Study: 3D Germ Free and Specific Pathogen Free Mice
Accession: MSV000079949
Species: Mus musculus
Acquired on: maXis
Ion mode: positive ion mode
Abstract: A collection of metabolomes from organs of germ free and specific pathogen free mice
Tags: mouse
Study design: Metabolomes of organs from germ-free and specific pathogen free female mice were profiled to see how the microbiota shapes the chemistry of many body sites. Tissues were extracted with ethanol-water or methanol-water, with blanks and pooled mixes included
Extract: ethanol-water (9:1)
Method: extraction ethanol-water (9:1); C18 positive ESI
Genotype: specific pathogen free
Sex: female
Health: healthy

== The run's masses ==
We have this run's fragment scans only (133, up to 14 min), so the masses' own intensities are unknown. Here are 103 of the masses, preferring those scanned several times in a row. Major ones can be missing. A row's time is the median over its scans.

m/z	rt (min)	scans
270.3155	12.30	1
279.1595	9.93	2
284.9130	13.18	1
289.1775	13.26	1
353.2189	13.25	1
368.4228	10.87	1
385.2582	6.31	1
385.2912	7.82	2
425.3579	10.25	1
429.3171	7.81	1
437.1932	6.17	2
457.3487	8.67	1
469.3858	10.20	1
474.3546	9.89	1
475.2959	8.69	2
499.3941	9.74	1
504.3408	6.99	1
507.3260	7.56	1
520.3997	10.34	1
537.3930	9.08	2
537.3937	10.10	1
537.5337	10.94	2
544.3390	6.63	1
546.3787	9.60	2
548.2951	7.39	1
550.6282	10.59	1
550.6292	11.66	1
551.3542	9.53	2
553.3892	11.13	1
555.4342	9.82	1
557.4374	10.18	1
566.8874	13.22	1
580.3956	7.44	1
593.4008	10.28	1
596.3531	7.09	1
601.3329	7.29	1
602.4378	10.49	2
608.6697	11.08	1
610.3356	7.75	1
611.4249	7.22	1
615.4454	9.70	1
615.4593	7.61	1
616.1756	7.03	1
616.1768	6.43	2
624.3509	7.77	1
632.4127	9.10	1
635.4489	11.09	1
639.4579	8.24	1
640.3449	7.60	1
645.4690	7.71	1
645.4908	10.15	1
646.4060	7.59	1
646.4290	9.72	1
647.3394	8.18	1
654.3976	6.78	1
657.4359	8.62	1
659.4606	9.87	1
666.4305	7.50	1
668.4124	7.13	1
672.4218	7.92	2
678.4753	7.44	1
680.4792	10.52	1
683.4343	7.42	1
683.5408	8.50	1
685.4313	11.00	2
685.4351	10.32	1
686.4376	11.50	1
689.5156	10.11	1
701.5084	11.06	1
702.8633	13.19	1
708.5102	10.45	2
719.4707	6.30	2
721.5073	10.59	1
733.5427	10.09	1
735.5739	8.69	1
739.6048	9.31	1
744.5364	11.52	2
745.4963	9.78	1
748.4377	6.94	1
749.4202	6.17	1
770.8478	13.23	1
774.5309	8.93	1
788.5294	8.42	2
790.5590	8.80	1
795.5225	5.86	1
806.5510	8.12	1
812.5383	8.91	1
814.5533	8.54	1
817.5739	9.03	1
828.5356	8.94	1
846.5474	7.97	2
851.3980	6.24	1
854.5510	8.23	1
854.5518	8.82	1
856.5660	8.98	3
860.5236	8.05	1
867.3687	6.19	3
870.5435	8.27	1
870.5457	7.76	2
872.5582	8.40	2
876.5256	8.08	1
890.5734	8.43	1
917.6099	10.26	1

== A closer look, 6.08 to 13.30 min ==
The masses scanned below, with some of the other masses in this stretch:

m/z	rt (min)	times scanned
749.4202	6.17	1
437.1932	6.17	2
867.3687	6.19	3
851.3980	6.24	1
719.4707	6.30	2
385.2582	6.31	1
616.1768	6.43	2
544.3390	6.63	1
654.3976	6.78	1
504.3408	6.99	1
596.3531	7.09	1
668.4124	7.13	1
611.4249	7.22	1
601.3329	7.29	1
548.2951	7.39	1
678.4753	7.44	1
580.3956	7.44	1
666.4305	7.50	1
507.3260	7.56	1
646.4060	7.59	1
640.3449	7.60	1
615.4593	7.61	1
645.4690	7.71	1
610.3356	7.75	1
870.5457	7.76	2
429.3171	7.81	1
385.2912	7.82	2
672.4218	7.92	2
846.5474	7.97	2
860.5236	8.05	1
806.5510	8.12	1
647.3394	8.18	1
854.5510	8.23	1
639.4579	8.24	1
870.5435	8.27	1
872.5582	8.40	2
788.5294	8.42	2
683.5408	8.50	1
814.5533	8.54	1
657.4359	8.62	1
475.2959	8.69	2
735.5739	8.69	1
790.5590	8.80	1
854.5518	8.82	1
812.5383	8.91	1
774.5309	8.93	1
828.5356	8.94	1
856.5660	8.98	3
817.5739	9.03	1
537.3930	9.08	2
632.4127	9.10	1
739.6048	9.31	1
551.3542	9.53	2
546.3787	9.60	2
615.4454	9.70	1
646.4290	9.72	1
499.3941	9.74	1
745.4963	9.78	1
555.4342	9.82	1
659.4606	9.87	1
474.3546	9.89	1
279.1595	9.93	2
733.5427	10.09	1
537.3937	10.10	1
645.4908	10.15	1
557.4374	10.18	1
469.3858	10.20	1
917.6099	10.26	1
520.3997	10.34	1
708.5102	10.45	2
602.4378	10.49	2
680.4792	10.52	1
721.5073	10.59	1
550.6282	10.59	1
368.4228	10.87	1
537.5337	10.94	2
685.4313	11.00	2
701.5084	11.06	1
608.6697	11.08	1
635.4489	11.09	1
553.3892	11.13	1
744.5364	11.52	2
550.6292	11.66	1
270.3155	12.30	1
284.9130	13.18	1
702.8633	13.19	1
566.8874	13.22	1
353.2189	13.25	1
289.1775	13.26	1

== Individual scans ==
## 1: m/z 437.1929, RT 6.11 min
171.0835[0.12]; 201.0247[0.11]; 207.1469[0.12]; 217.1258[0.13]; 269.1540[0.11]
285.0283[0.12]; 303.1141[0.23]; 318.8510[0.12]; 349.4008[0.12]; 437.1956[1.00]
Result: Tentative composition C24H30NaO6+. A better scan would help confirm this.

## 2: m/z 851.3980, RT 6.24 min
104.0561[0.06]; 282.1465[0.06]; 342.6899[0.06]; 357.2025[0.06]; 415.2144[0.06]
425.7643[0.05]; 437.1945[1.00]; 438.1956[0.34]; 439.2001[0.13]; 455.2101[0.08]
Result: Tentative composition C48H60NaO12+. A better scan would help confirm this.
Peaks:
- m/z 357.2025 C20H30NaO4+

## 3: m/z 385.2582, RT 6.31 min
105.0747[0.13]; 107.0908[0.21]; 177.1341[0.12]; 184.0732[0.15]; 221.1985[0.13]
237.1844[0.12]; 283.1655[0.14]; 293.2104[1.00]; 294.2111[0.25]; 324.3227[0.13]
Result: Tentative composition C21H37O6+.

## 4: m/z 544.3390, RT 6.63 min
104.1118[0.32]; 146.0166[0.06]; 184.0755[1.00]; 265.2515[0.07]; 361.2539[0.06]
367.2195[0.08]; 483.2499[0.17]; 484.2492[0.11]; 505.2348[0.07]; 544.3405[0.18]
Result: C28H51NO7P+; most likely C28H50NO7P as [M+H]+. No structure assigned. Class: Glycerophospholipids.
Peaks:
- m/z 544.3405 C28H51NO7P+ (precursor)
- m/z 361.2539 C26H33O+
- m/z 265.2515 C18H33O+
- m/z 184.0755 C12H10NO+

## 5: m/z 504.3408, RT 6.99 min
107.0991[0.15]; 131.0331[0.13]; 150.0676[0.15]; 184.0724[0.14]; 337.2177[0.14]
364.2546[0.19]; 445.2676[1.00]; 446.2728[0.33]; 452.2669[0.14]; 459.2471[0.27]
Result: Tentative composition C24H52NNaO6P+. A better scan would help confirm this.

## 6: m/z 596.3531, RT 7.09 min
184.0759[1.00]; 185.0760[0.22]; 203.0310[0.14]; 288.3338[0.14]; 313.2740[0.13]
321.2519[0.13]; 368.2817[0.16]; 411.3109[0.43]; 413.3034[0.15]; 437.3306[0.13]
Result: Tentative composition C28H55NO10P+. A better scan would help confirm this.

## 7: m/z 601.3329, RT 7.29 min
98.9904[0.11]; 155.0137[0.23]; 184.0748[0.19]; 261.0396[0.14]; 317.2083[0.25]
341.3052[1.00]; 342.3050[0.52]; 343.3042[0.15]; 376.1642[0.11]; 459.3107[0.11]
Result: Probably LPI 18:0, C27H53O12P, as [M+H]+. A better scan would help confirm this.
Peaks:
- m/z 459.3107 C21H48O8P+ loss of C6H6O4
- m/z 341.3052 C21H41O3+
- m/z 261.0396 C13H9O6+

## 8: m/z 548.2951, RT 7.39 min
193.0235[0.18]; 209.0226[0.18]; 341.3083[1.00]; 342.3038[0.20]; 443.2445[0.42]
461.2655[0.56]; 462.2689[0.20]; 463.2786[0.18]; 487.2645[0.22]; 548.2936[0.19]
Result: Ion formula C24H48NNaO9P+; adduct and structure open. A better scan would help confirm this.

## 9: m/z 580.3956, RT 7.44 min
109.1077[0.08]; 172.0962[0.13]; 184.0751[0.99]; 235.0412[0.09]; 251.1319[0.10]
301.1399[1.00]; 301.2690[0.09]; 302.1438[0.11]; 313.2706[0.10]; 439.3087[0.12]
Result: Tentatively the lipid PC 21:0 (C29H58NO8P, [M+H]+).
Peaks:
- m/z 301.1399 C11H26O7P+
- m/z 184.0751 C12H10NO+
- m/z 172.0962 C8H14NO3+

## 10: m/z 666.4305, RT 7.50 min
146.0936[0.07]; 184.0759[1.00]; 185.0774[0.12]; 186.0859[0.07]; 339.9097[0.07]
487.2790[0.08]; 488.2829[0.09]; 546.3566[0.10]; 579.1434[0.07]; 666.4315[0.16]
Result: C33H65NO10P+; most likely C33H64NO10P as [M+H]+. No structure assigned. A better scan would help confirm this.
Peaks:
- m/z 666.4315 C33H65NO10P+ (precursor)
- m/z 546.3566 C28H53NO7P+ loss of C5H12O3
- m/z 184.0759 C12H10NO+

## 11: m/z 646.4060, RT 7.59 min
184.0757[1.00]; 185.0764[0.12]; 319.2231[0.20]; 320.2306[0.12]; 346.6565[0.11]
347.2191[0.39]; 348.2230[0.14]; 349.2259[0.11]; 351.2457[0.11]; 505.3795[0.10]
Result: Tentative composition C33H61NO9P+. A better scan would help confirm this.
Peaks:
- m/z 505.3795 C31H54O3P+ loss of C2H7NO6
- m/z 184.0757 C12H10NO+

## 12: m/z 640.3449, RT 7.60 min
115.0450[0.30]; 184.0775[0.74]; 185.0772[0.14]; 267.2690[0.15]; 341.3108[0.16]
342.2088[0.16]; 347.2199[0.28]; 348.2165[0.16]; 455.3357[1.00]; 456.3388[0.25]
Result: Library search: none. Formula: undetermined.

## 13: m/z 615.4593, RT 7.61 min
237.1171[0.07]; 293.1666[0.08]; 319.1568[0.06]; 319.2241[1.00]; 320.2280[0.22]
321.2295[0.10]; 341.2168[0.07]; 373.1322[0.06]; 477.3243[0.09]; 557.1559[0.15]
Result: Tentative composition C36H64NaO6+. A better scan would help confirm this.
Peaks:
- m/z 319.2241 C18H32NaO3+

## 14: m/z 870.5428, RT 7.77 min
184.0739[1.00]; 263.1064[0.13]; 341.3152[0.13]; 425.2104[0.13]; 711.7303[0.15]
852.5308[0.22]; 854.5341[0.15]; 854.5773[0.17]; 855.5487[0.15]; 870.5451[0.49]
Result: Tentative composition C46H81NO12P+. A better scan would help confirm this.
Peaks:
- m/z 870.5451 C46H81NO12P+ (precursor)
- m/z 854.5341 C46H79O12P+•
- m/z 263.1064 C18H15O2+
- m/z 184.0739 C5H15NO4P+

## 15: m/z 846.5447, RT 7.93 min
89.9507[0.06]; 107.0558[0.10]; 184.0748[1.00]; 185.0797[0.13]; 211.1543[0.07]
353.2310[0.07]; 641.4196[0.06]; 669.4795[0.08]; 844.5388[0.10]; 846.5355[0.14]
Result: C44H81NO12P+; most likely C44H80NO12P as [M+H]+. No structure assigned. A better scan would help confirm this.
Peaks:
- m/z 641.4196 C35H62O8P+
- m/z 353.2310 C20H33O5+
- m/z 184.0748 C12H10NO+

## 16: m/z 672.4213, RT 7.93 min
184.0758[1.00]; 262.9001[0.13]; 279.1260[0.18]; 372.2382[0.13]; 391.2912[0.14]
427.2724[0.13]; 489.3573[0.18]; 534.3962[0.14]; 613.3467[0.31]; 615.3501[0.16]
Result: Tentative composition C33H64NNaO9P+.
Peaks:
- m/z 613.3467 C30H55NaO9P+ loss of C3H9N
- m/z 372.2382 C19H34NO6+
- m/z 184.0758 C12H10NO+

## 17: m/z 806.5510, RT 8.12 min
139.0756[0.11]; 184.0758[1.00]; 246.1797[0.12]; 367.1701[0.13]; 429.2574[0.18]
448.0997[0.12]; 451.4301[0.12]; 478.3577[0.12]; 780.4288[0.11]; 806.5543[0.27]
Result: Tentative composition C42H81NO11P+. A better scan would help confirm this.
Peaks:
- m/z 806.5543 C42H81NO11P+ (precursor)
- m/z 478.3577 C29H51O3P+•
- m/z 367.1701 C26H23O2+
- m/z 184.0758 C12H10NO+
- m/z 139.0756 C8H11O2+

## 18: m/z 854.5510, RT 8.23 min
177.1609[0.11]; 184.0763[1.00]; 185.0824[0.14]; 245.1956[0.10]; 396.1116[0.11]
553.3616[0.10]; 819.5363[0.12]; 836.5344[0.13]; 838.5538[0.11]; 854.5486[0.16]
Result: Tentative composition C46H81NO11P+.
Peaks:
- m/z 854.5486 C46H81NO11P+ (precursor)
- m/z 819.5363 C46H78NO9P+•
- m/z 396.1116 C22H21O5P+•
- m/z 184.0763 C12H10NO+

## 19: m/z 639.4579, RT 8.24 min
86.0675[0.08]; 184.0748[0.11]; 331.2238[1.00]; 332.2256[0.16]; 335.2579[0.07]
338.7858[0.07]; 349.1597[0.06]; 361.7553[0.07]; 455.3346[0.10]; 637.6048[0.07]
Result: Tentative composition C38H64NaO6+.
Peaks:
- m/z 335.2579 C21H35O3+
- m/z 331.2238 C19H32NaO3+

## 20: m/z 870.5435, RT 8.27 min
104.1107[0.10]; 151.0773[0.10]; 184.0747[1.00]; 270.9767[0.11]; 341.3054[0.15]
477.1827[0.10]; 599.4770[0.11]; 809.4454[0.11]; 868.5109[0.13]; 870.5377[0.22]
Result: C46H81NO12P+; most likely C46H80NO12P as [M+H]+. No structure assigned. A better scan would help confirm this.
Peaks:
- m/z 599.4770 C35H68O5P+
- m/z 341.3054 C21H41O3+
- m/z 184.0747 C12H10NO+

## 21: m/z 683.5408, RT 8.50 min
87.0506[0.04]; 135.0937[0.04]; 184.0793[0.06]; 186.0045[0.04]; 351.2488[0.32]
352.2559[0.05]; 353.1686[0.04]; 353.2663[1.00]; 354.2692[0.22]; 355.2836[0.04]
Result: Tentative composition C38H76NaO8+. A better scan would help confirm this.
Peaks:
- m/z 353.2663 C19H38NaO4+
- m/z 351.2488 C19H36NaO4+

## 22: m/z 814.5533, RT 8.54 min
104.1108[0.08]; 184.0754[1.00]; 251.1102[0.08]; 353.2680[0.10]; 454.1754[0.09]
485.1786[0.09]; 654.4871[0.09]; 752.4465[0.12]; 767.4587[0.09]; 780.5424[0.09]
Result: Probably PC 36:4;O2, C44H80NO10P, as [M+H]+. A better scan would help confirm this.
Peaks:
- m/z 654.4871 C37H69NO6P+ loss of C7H12O4
- m/z 353.2680 C21H37O4+
- m/z 184.0754 C12H10NO+

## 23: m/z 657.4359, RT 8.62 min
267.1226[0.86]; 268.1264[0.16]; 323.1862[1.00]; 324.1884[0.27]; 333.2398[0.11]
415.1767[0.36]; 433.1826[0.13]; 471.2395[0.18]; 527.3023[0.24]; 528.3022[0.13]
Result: [M+H]+ of C39H60O8; best candidate, uncertain: CC(C)(C)c1cc(CCC(=O)OCC(CO)(CO)COC(=O)CCc2cc(C(C)(C)C)c(O)c(C(C)(C)C)c2)cc(C(C)(C)C)c1O.
Peaks:
- m/z 527.3023 C31H43O7+ loss of C8H18O
- m/z 471.2395 C27H35O7+ loss of C12H26O
- m/z 415.1767 C23H27O7+
- m/z 323.1862 C18H27O5+
- m/z 267.1226 C14H19O5+
Possible structures for C39H60O8 [M+H]+ (probability):
- CC(C)(C)c1cc(CCC(=O)OCC(CO)(CO)COC(=O)CCc2cc(C(C)(C)C)c(O)c(C(C)(C)C)c2)cc(C(C)(C)C)c1O (0.61)
- CC(C)(C)c1cc(CCC(=O)OCC(C)(COC(=O)CCc2cc(C(C)(C)C)c(O)c(C(C)(C)C)c2)C(O)O)cc(C(C)(C)C)c1O (0.07)
- something else (0.32)

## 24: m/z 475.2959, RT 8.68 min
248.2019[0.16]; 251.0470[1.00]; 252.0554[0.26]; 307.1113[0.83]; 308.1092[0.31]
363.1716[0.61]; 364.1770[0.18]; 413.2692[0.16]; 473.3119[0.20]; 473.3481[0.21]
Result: C28H44O4P+; most likely C28H43O4P as [M+H]+. No structure assigned.

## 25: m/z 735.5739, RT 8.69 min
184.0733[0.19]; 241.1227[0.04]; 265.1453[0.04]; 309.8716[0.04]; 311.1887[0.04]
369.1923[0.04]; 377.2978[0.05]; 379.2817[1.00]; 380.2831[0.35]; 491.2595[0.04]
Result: Tentative composition C42H80NaO8+. A better scan would help confirm this.
Peaks:
- m/z 379.2817 C21H40NaO4+
- m/z 241.1227 C16H17O2+

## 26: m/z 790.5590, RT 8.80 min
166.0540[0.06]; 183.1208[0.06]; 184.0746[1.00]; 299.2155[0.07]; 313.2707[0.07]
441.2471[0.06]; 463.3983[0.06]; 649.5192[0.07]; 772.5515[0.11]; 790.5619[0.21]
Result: Probably PC 34:2;O2, C42H80NO10P, as [M+H]+.
Peaks:
- m/z 790.5619 C42H81NO10P+ (precursor)
- m/z 772.5515 C42H79NO9P+ loss of H2O
- m/z 463.3983 C26H55O6+

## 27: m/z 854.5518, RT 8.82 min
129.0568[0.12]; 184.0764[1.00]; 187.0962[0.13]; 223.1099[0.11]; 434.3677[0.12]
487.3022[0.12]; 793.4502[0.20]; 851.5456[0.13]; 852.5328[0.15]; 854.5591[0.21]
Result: C46H81NO11P+; most likely C46H80NO11P as [M+H]+. No structure assigned.
Peaks:
- m/z 854.5591 C46H81NO11P+ (precursor)
- m/z 487.3022 C22H48O9P+
- m/z 223.1099 C9H20O4P+
- m/z 187.0962 C9H15O4+
- m/z 184.0764 C12H10NO+
- m/z 129.0568 C9H7N+•

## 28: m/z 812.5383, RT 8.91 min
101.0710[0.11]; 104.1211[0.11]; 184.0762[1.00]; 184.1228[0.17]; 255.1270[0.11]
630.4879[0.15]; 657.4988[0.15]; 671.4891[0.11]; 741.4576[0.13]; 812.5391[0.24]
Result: Tentative composition C44H79NO10P+. A better scan would help confirm this.
Peaks:
- m/z 812.5391 C44H79NO10P+ (precursor)
- m/z 741.4576 C39H68NO10P+•
- m/z 657.4988 C41H70O4P+ loss of C3H9NO6
- m/z 184.0762 C12H10NO+

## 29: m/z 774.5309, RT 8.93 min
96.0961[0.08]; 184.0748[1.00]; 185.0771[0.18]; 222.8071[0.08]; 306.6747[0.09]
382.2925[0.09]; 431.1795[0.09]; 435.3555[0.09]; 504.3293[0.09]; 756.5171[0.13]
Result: Tentatively the lipid PS 35:2 (C41H76NO10P, [M+H]+). A better scan would help confirm this.
Peaks:
- m/z 756.5171 C41H75NO9P+ loss of H2O
- m/z 504.3293 C22H51NO9P+
- m/z 184.0748 C12H10NO+

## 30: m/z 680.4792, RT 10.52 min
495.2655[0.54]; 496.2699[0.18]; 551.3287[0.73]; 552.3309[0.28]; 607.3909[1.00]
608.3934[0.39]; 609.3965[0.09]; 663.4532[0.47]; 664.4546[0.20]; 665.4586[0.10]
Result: [M+NH4]+ of C42H63O4P, probably Tris(2,4-di-tert-butylphenyl)phosphate, CC(C)(C)c1ccc(OP(=O)(Oc2ccc(C(C)(C)C)cc2C(C)(C)C)Oc2ccc(C(C)(C)C)cc2C(C)(C)C)c(C(C)(C)C)c1.
Peaks:
- m/z 663.4532 C42H64O4P+ loss of NH3
- m/z 607.3909 C38H56O4P+ loss of C4H11N
- m/z 551.3287 C34H48O4P+ loss of C8H19N
- m/z 495.2655 C30H40O4P+ loss of C12H27N
Possible structures for C42H63O4P [M+NH4]+ (probability):
- Tris(2,4-di-tert-butylphenyl)phosphate, CC(C)(C)c1ccc(OP(=O)(Oc2ccc(C(C)(C)C)cc2C(C)(C)C)Oc2ccc(C(C)(C)C)cc2C(C)(C)C)c(C(C)(C)C)c1 (0.78)
- something else (0.22)

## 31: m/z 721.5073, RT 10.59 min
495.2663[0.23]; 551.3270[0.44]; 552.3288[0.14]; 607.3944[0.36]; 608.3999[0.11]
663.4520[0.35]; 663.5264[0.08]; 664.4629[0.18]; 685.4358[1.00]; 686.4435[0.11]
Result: Tentative composition C44H70N2O4P+. This ion alone may not settle the call.
Peaks:
- m/z 664.4629 C42H65O4P+•
- m/z 663.4520 C42H64O4P+ loss of C2H6N2
- m/z 551.3270 C34H48O4P+ loss of C10H22N2
- m/z 495.2663 C30H40O4P+

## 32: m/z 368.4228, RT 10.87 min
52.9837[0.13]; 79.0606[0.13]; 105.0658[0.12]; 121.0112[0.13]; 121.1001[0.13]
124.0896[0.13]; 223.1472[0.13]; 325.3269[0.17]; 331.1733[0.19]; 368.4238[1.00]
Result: Tentative composition C25H54N+. A better scan would help confirm this. Much of the strong signal is not assigned to this ion.

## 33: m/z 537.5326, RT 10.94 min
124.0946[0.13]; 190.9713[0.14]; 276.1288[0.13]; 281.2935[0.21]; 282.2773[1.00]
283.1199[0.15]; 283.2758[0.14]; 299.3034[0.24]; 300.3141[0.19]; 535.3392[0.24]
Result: Tentative composition C34H69N2O2+. A better scan would help confirm this.

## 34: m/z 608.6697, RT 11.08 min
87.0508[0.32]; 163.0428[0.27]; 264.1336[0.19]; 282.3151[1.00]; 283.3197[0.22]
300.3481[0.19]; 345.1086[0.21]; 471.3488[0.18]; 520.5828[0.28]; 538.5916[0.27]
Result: Tentative composition C41H86NO+. Much of the strong signal is not assigned to this ion.

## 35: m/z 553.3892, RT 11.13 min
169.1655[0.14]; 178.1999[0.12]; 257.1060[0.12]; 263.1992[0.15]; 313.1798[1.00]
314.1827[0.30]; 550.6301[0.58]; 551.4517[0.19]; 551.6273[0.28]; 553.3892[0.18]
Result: Tentative composition C33H54NaO5+. A better scan would help confirm this.

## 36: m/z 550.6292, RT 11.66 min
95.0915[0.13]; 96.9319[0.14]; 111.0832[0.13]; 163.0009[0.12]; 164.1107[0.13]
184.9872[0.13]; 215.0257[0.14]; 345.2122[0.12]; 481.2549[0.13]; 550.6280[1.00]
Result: Tentative composition C38H80N+. A better scan would help confirm this. Much of the strong signal is not assigned to this ion.

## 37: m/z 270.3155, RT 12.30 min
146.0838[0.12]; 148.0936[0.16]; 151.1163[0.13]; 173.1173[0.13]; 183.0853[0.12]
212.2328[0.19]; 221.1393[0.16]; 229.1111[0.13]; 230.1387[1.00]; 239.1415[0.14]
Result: Tentative composition C18H40N+. Much of the strong signal is not assigned to this ion.

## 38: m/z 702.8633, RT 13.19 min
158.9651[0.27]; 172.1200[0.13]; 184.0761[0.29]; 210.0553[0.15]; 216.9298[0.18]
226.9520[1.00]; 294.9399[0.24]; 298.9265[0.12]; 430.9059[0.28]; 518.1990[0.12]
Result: Reads as salt cluster ion. A better scan would help confirm this.

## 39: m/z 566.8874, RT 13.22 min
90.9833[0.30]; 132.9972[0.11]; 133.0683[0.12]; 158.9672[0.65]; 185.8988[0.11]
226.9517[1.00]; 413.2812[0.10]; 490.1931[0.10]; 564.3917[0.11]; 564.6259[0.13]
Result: Reads as salt cluster ion. A better scan would help confirm this.

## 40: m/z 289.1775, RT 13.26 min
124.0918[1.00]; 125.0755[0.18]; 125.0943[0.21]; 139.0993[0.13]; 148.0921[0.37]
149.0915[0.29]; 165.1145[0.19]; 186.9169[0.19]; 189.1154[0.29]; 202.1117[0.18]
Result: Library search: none. Formula: undetermined.

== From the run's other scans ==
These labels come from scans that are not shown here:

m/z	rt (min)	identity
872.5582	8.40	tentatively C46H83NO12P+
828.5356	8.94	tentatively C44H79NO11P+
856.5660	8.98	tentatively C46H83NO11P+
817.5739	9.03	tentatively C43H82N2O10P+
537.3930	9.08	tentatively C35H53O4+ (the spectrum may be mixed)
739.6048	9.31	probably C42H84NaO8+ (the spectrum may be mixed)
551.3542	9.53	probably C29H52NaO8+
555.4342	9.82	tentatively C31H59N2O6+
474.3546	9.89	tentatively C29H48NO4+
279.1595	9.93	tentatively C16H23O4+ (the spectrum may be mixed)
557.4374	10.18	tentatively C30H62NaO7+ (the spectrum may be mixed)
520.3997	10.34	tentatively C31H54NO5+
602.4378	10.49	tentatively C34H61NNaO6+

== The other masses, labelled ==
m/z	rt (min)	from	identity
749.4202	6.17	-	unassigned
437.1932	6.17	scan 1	tentatively C24H30NaO6+
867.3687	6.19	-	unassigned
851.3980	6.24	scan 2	tentatively C48H60NaO12+
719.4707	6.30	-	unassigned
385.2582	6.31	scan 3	tentatively C21H37O6+
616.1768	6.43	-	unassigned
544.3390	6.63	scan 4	probably C28H50NO7P [M+H]+
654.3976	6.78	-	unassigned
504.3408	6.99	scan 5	tentatively C24H52NNaO6P+
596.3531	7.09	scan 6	tentatively C28H55NO10P+
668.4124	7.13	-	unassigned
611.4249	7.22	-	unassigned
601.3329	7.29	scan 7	likely LPI 18:0, C27H53O12P [M+H]+
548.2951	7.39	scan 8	probably C24H48NNaO9P+
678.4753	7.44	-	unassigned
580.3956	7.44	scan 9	tentatively PC 21:0, C29H58NO8P [M+H]+
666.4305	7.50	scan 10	probably C33H64NO10P [M+H]+
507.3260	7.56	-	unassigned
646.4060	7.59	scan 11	tentatively C33H61NO9P+
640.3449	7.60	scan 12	unassigned
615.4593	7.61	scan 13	tentatively C36H64NaO6+
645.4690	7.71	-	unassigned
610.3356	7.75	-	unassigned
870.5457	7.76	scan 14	tentatively C46H81NO12P+
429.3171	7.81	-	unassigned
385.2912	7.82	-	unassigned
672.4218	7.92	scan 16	tentatively C33H64NNaO9P+
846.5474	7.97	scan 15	probably C44H80NO12P [M+H]+
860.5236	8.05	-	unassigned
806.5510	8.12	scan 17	tentatively C42H81NO11P+
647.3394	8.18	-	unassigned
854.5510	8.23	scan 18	tentatively C46H81NO11P+
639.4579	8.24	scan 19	tentatively C38H64NaO6+
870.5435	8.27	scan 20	probably C46H80NO12P [M+H]+
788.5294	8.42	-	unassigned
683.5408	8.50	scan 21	tentatively C38H76NaO8+
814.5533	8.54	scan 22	likely PC 36:4;O2, C44H80NO10P [M+H]+
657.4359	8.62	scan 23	tentatively CC(C)(C)c1cc(CCC(=O)OCC(CO)(CO)COC(=O)CCc2cc(C(C)(C)C)c(O)c(C(C)(C)C)c2)cc(C(C)(C)C)c1O, C39H60O8 [M+H]+, usually a lab contaminant
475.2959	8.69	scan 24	probably C28H43O4P [M+H]+
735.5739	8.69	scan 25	tentatively C42H80NaO8+
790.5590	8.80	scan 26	likely PC 34:2;O2, C42H80NO10P [M+H]+
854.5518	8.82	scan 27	probably C46H80NO11P [M+H]+
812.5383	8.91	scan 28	tentatively C44H79NO10P+
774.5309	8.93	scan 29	tentatively PS 35:2, C41H76NO10P [M+H]+
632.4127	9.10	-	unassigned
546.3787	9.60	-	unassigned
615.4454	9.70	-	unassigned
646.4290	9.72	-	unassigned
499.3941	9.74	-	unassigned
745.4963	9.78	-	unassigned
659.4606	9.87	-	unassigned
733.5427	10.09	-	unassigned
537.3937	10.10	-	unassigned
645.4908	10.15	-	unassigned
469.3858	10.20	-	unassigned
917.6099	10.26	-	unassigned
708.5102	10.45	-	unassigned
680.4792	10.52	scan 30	likely Tris(2,4-di-tert-butylphenyl)phosphate, C42H63O4P [M+NH4]+, usually a lab contaminant
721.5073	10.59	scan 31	tentatively C44H70N2O4P+
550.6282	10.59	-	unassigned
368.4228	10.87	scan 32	tentatively C25H54N+ (the spectrum may be mixed)
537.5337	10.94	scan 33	tentatively C34H69N2O2+
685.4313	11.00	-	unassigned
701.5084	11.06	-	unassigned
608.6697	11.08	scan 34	tentatively C41H86NO+ (the spectrum may be mixed)
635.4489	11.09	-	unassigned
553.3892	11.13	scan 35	tentatively C33H54NaO5+
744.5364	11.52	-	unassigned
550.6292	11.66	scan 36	tentatively C38H80N+ (the spectrum may be mixed)
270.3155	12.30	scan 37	tentatively C18H40N+ (the spectrum may be mixed)
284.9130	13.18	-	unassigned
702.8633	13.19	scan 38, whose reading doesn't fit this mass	unassigned
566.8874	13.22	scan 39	probably a salt cluster ion
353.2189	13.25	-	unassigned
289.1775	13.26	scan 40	unassigned